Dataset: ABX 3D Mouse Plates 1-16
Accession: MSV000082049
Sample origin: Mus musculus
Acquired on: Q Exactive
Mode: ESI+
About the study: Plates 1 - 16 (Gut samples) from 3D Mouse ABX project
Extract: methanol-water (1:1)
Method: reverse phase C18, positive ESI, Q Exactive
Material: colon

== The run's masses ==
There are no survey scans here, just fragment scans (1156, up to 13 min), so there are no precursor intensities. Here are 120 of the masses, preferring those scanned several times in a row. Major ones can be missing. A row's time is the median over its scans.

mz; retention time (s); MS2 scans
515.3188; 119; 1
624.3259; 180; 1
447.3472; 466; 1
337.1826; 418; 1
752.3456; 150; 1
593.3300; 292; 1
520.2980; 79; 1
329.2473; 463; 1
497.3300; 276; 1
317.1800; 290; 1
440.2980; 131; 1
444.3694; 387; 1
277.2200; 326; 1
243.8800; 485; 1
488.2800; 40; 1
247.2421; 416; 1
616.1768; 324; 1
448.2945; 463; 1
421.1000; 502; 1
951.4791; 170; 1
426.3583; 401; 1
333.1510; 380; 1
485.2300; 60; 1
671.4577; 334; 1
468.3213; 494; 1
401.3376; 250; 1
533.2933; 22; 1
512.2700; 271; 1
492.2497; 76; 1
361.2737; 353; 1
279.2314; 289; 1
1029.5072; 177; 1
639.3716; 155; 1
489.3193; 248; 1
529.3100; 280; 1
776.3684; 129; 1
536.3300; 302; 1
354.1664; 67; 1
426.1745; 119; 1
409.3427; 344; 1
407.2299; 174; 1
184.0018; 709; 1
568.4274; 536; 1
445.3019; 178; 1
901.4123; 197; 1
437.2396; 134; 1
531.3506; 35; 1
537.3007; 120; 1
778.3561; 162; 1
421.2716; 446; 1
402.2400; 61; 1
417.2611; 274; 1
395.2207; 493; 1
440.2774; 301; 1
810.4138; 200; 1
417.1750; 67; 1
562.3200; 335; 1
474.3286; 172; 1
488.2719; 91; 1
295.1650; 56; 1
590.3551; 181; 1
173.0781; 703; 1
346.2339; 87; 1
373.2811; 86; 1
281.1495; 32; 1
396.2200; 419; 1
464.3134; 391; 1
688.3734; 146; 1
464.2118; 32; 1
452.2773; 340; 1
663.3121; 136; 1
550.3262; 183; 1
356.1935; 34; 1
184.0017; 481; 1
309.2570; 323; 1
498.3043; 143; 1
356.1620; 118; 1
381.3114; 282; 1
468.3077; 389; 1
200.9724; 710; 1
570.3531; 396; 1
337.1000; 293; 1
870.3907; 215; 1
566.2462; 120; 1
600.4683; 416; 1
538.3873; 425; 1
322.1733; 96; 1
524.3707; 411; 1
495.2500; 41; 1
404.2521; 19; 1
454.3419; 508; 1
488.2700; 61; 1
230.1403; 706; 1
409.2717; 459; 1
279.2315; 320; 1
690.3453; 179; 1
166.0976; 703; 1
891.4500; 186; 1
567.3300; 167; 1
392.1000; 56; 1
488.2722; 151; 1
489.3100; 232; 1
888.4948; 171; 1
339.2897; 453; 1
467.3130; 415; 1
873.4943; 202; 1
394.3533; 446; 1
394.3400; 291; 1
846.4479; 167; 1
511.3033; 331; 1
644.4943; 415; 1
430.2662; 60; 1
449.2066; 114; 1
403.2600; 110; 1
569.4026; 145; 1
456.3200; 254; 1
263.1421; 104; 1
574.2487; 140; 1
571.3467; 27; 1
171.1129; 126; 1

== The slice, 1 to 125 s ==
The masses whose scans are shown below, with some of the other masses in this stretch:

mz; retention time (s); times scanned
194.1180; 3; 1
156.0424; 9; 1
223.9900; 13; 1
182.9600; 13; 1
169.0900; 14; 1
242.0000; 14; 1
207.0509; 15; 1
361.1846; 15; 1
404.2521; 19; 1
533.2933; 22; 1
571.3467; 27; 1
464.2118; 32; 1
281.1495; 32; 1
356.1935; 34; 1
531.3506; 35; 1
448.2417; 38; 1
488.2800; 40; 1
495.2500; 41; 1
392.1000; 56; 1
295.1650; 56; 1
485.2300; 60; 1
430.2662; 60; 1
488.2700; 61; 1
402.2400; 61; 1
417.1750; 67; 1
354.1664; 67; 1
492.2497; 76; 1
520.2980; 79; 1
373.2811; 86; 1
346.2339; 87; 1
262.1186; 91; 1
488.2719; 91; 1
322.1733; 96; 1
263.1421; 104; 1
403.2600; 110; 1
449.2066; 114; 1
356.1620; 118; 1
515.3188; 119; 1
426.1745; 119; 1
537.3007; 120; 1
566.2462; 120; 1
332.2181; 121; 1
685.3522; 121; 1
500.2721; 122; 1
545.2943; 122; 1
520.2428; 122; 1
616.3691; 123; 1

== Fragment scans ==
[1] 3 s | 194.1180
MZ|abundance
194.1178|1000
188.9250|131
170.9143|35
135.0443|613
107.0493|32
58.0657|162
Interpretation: [M]+ of C11H16NO2; a weak lead is (4-carboxyphenyl)methyl-trimethylazanium, C[N+](C)(C)Cc1ccc(C(=O)O)cc1 or something close to it. Estimated probability 0.52. Likely class: Benzene and substituted derivatives.
Chance of each structure for C11H16NO2 [M]+:
(4-carboxyphenyl)methyl-trimethylazanium, C[N+](C)(C)Cc1ccc(C(=O)O)cc1 (0.39)
(3-carboxyphenyl)methyl-trimethylazanium, C[N+](C)(C)Cc1cccc(C(=O)O)c1 (0.03)
not listed (0.58)
Annotated peaks:
58.0657 C3H8N+
107.0493 C7H7O+ (C4H9NO lost)
135.0443 C8H7O2+ (C3H9N lost)
194.1178 C11H16NO2+ precursor

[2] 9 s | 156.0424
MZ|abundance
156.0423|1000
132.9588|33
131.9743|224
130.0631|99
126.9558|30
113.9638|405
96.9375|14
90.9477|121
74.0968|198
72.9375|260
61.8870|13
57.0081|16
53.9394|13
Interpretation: Reads as inorganic or metal-containing ion. A better scan would help confirm this. Estimated probability 0.75.

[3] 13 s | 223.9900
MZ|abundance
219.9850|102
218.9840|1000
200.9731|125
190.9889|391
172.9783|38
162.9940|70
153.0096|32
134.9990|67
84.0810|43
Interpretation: Reads as metal adduct ion. Estimated probability 0.58.

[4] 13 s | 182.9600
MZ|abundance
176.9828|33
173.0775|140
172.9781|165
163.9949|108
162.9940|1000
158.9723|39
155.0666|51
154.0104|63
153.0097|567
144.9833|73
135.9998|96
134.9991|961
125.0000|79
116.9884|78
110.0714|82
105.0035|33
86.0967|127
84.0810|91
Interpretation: Unassigned.

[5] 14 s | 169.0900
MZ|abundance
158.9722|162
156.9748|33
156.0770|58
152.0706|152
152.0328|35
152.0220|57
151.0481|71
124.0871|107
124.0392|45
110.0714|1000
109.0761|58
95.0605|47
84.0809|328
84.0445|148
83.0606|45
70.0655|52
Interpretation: No annotation.

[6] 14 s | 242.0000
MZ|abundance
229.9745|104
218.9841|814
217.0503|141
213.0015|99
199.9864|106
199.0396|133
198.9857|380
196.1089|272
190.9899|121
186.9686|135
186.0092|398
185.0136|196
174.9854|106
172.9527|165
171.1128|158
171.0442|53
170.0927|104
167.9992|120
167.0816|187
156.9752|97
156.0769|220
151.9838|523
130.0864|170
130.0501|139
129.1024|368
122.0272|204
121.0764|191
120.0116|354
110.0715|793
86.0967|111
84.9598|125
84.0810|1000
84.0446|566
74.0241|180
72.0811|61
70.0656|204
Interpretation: Reads as inorganic or metal-containing ion. A better scan would help confirm this. Estimated probability 0.78.

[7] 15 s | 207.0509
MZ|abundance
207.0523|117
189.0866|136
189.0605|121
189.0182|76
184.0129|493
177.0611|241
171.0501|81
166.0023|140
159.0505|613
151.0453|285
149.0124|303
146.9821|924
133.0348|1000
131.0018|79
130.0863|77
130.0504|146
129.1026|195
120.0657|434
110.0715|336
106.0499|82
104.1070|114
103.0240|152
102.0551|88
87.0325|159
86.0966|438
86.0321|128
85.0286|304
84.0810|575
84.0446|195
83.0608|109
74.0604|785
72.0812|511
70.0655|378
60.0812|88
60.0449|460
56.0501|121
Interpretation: Low-mass fragments fit 130.0504 C5H8NO3+, 110.0715 C5H8N3+, 102.0551 C4H8NO2+, 85.0286 C4H5O2+, 84.0446 C4H6NO+, 83.0608 C4H7N2+, 60.0449 C2H6NO+, 56.0501 C3H6N+. Often a marker: 110.0715 (histidine immonium), 85.0286 (the acylcarnitine marker), 84.0446 (glutamate or glutamine fragment); isomers are possible.

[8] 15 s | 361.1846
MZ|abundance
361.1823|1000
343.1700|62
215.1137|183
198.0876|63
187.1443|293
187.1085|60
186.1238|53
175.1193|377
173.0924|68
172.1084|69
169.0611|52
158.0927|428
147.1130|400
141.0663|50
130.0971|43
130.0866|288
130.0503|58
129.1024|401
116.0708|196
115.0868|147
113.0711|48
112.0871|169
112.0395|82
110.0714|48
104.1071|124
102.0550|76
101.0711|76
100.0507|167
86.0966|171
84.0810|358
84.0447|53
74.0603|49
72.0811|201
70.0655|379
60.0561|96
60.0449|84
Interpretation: C13H25N6O6+; most likely C13H24N6O6 as [M+H]+. No structure assigned. A better scan would help confirm this. Estimated probability 0.88.
Annotated peaks:
60.0449 C2H6NO+
70.0655 C4H8N+
72.0811 C4H10N+
74.0603 C3H8NO+
84.0447 C4H6NO+
84.0810 C5H10N+
86.0966 C5H12N+
100.0507 C3H6N3O+
101.0711 C4H9N2O+
102.0550 C4H8NO2+
104.1071 C5H14NO+
110.0714 C5H8N3+
112.0395 C5H6NO2+
112.0871 C5H10N3+
113.0711 C5H9N2O+
115.0868 C5H11N2O+
116.0708 C5H10NO2+
129.1024 C6H13N2O+
130.0503 C5H8NO3+
130.0866 C6H12NO2+
130.0971 C5H12N3O+
141.0663 C6H9N2O2+
147.1130 C6H15N2O2+
158.0927 C6H12N3O2+
169.0611 C7H9N2O3+
172.1084 C7H14N3O2+
173.0924 C7H13N2O3+
175.1193 C6H15N4O2+
186.1238 C8H16N3O2+
187.1085 C8H15N2O3+
187.1443 C9H19N2O2+
198.0876 C8H12N3O3+
215.1137 C8H15N4O3+
361.1823 C13H25N6O6+ precursor

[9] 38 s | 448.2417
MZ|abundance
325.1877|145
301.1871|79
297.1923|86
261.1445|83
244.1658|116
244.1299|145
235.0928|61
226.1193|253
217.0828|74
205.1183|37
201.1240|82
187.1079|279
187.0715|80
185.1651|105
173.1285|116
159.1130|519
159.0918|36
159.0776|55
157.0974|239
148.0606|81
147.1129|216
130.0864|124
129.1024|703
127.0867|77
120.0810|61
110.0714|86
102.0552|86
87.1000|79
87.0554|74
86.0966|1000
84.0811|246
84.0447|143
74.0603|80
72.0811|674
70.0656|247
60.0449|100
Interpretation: Best ion formula, uncertain: C18H34N5O8+. Estimated probability 0.55.
Annotated peaks:
60.0449 C2H6NO+
70.0656 C4H8N+
72.0811 C4H10N+
74.0603 C3H8NO+
84.0447 C4H6NO+
84.0811 C5H10N+
86.0966 C5H12N+
87.0554 C3H7N2O+
102.0552 C4H8NO2+
110.0714 C5H8N3+
120.0810 C8H10N+
127.0867 C6H11N2O+
129.1024 C6H13N2O+
130.0864 C6H12NO2+
147.1129 C6H15N2O2+
148.0606 C5H10NO4+
157.0974 C7H13N2O2+
159.0776 C6H11N2O3+
159.1130 C7H15N2O2+
173.1285 C8H17N2O2+
185.1651 C10H21N2O+
187.0715 C7H11N2O4+
187.1079 C8H15N2O3+
201.1240 C9H17N2O3+
217.0828 C8H13N2O5+
226.1193 C10H16N3O3+
235.0928 C8H15N2O6+
244.1299 C10H18N3O4+
244.1658 C11H22N3O3+
261.1445 C11H21N2O5+
301.1871 C13H25N4O4+

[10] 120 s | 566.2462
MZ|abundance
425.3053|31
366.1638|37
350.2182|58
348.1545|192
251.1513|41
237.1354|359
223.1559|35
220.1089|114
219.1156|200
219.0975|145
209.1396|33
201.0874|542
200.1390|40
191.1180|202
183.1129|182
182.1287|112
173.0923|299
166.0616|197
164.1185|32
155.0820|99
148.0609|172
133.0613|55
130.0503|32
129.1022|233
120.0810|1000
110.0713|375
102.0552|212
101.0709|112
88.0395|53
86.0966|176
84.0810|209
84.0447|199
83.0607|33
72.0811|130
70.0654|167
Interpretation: Best ion formula, uncertain: C23H37N5NaO10+. Another ion of the same compound would help confirm this. Estimated probability 0.56.
Annotated peaks:
70.0654 C4H8N+
72.0811 C4H10N+
84.0447 C4H6NO+
84.0810 C5H10N+
86.0966 C5H12N+
88.0395 C3H6NO2+
101.0709 C4H9N2O+
102.0552 C4H8NO2+
110.0713 C5H8N3+
120.0810 C8H10N+
129.1022 C6H13N2O+
133.0613 C4H9N2O3+
148.0609 C5H10NO4+
155.0820 C7H11N2O2+
166.0616 C7H8N3O2+
173.0923 C7H13N2O3+
182.1287 C9H16N3O+
183.1129 C9H15N2O2+
191.1180 C11H15N2O+
200.1390 C9H18N3O2+
201.0874 C8H13N2O4+
219.0975 C8H15N2O5+

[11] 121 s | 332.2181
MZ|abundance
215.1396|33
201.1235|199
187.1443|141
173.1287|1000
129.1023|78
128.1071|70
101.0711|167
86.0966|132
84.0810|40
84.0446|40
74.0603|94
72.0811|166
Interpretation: C15H30N3O5+; most likely C15H29N3O5 as [M+H]+. No structure assigned. Estimated probability 0.99.
Chance of each structure for C15H29N3O5 [M+H]+:
Thr-Val-Leu, CC(C)CC(NC(=O)C(NC(=O)C(N)C(C)O)C(C)C)C(=O)O (0.20)
Thr-Val-Ile, CCC(C)C(NC(=O)C(NC(=O)C(N)C(C)O)C(C)C)C(=O)O (0.14)
not listed (0.66)
Annotated peaks:
72.0811 C4H10N+
74.0603 C3H8NO+
84.0810 C5H10N+
86.0966 C5H12N+
101.0711 C4H9N2O+
128.1071 C7H14NO+
129.1023 C6H13N2O+
173.1287 C8H17N2O2+
187.1443 C9H19N2O2+
201.1235 C9H17N2O3+

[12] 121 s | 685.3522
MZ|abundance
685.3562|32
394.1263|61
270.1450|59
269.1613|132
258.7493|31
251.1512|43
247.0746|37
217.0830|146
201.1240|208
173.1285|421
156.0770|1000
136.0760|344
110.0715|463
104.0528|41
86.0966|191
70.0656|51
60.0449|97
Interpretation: C29H49N8O11+; most likely C29H48N8O11 as [M+H]+. No structure assigned. Estimated probability 0.77.
Annotated peaks:
60.0449 C2H6NO+
70.0656 C4H8N+
86.0966 C5H12N+
110.0715 C5H8N3+
136.0760 C8H10NO+
156.0770 C6H10N3O2+
173.1285 C8H17N2O2+
201.1240 C9H17N2O3+
251.1512 C12H19N4O2+
269.1613 C12H21N4O3+
270.1450 C12H20N3O4+
685.3562 C29H49N8O11+ precursor

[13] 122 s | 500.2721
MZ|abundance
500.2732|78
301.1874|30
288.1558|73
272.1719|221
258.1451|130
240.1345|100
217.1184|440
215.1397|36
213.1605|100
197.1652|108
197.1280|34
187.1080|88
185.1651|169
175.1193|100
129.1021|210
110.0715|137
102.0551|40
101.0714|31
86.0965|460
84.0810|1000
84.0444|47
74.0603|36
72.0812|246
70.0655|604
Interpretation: Best ion formula, uncertain: C22H38N5O8+. Another ion of the same compound would help confirm this. Estimated probability 0.56.
Annotated peaks:
70.0655 C4H8N+
72.0812 C4H10N+
84.0444 C4H6NO+
84.0810 C5H10N+
86.0965 C5H12N+
102.0551 C4H8NO2+
110.0715 C5H8N3+
129.1021 C6H13N2O+
175.1193 C6H15N4O2+
185.1651 C10H21N2O+
187.1080 C8H15N2O3+
197.1652 C11H21N2O+
213.1605 C11H21N2O2+
217.1184 C9H17N2O4+
240.1345 C11H18N3O3+
258.1451 C11H20N3O4+
272.1719 C11H22N5O3+
288.1558 C12H22N3O5+
500.2732 C22H38N5O8+ precursor

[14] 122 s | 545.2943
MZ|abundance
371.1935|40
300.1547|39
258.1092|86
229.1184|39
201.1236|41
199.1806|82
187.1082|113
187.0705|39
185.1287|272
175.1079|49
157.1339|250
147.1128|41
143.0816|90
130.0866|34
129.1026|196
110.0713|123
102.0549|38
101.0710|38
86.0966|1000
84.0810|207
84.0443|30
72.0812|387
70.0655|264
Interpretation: C23H41N6O9+; most likely C23H40N6O9 as [M+H]+. No structure assigned. A better scan would help confirm this. Estimated probability 0.78.
Annotated peaks:
70.0655 C4H8N+
72.0812 C4H10N+
84.0810 C5H10N+
86.0966 C5H12N+
110.0713 C5H8N3+
129.1026 C6H13N2O+
143.0816 C6H11N2O2+
147.1128 C6H15N2O2+
157.1339 C8H17N2O+
175.1079 C7H15N2O3+
185.1287 C9H17N2O2+
187.1082 C8H15N2O3+
199.1806 C11H23N2O+
201.1236 C9H17N2O3+
258.1092 C10H16N3O5+

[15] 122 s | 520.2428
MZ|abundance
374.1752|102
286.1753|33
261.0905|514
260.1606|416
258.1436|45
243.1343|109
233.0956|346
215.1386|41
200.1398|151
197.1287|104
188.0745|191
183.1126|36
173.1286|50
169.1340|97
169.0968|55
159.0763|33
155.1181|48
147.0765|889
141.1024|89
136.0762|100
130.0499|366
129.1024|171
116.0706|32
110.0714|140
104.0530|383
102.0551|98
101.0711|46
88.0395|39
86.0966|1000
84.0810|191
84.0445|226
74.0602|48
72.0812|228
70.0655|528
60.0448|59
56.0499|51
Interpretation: C21H38N5O8S+; most likely C21H37N5O8S as [M+H]+. No structure assigned. Estimated probability 0.80.
Annotated peaks:
56.0499 C3H6N+
60.0448 C2H6NO+
70.0655 C4H8N+
72.0812 C4H10N+
74.0602 C3H8NO+
84.0445 C4H6NO+
84.0810 C5H10N+
86.0966 C5H12N+
101.0711 C4H9N2O+
102.0551 C4H8NO2+
104.0530 C4H10NS+
110.0714 C5H8N3+
129.1024 C6H13N2O+
130.0499 C5H8NO3+
136.0762 C8H10NO+
141.1024 C7H13N2O+
147.0765 C5H11N2O3+
155.1181 C8H15N2O+
169.0968 C8H13N2O2+
169.1340 C9H17N2O+
173.1286 C8H17N2O2+
188.0745 C8H14NO2S+
197.1287 C10H17N2O2+
200.1398 C9H18N3O2+
215.1386 C10H19N2O3+
243.1343 C11H19N2O4+
260.1606 C11H22N3O4+
374.1752 C16H28N3O5S+

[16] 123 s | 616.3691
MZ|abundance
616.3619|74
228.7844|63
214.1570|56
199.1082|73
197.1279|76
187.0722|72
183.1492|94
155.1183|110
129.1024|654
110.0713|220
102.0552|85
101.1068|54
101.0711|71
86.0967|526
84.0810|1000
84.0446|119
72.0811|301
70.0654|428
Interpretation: Best ion formula, uncertain: C27H50N7O9+. Estimated probability 0.59.
Annotated peaks:
70.0654 C4H8N+
72.0811 C4H10N+
84.0446 C4H6NO+
84.0810 C5H10N+
86.0967 C5H12N+
101.0711 C4H9N2O+
101.1068 C5H13N2+
102.0552 C4H8NO2+
110.0713 C5H8N3+
129.1024 C6H13N2O+
155.1183 C8H15N2O+
183.1492 C10H19N2O+
197.1279 C10H17N2O2+
199.1082 C9H15N2O3+
616.3619 C27H50N7O9+ precursor

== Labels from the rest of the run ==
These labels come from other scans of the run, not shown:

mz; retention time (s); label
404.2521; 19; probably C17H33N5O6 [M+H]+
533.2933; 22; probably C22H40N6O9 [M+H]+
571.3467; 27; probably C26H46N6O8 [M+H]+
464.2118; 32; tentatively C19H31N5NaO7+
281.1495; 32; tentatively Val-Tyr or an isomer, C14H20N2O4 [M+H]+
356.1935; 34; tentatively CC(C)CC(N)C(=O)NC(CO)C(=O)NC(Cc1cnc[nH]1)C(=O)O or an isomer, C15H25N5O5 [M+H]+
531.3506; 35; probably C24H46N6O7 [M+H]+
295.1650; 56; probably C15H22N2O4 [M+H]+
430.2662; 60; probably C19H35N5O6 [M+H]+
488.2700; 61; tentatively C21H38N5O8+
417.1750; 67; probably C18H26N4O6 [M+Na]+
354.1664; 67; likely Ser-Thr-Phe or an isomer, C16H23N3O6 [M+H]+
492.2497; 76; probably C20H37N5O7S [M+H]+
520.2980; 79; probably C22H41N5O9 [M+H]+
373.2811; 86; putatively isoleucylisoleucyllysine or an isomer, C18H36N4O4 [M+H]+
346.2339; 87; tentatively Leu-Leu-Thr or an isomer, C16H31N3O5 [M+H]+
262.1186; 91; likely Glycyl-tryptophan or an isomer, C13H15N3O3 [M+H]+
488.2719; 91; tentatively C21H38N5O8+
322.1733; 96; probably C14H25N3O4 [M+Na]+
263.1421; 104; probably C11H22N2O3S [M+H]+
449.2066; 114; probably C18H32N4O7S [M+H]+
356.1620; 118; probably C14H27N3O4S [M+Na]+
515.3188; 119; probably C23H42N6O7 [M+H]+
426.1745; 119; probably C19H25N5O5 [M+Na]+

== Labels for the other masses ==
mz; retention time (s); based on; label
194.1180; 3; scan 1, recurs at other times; tentatively (4-carboxyphenyl)methyl-trimethylazanium or an isomer, C11H16NO2 [M]+, usually a lab contaminant (perhaps background, or a peak's tail)
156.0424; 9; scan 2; probably an inorganic or metal-containing ion
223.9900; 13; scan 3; probably a metal adduct ion
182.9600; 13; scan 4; unassigned
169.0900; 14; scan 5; unassigned
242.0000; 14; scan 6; probably an inorganic or metal-containing ion
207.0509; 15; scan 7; unassigned
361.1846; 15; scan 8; probably C13H24N6O6 [M+H]+
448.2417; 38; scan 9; tentatively C18H34N5O8+
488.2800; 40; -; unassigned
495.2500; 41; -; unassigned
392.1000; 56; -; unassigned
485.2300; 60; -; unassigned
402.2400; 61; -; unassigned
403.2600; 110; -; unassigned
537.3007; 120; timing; probably [M+Na]+ of the molecule that gives 515.3188 (C23H42N6O7)
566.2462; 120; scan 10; tentatively C23H37N5NaO10+
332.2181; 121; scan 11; probably C15H29N3O5 [M+H]+
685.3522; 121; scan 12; probably C29H48N8O11 [M+H]+
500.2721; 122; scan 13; tentatively C22H38N5O8+
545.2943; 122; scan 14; probably C23H40N6O9 [M+H]+
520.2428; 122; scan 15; probably C21H37N5O8S [M+H]+
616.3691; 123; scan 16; tentatively C27H50N7O9+

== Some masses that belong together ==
- At 119 s, 2 masses probably come from one molecule, C23H42N6O7: 515.3188 [M+H]+ and 537.3007 [M+Na]+.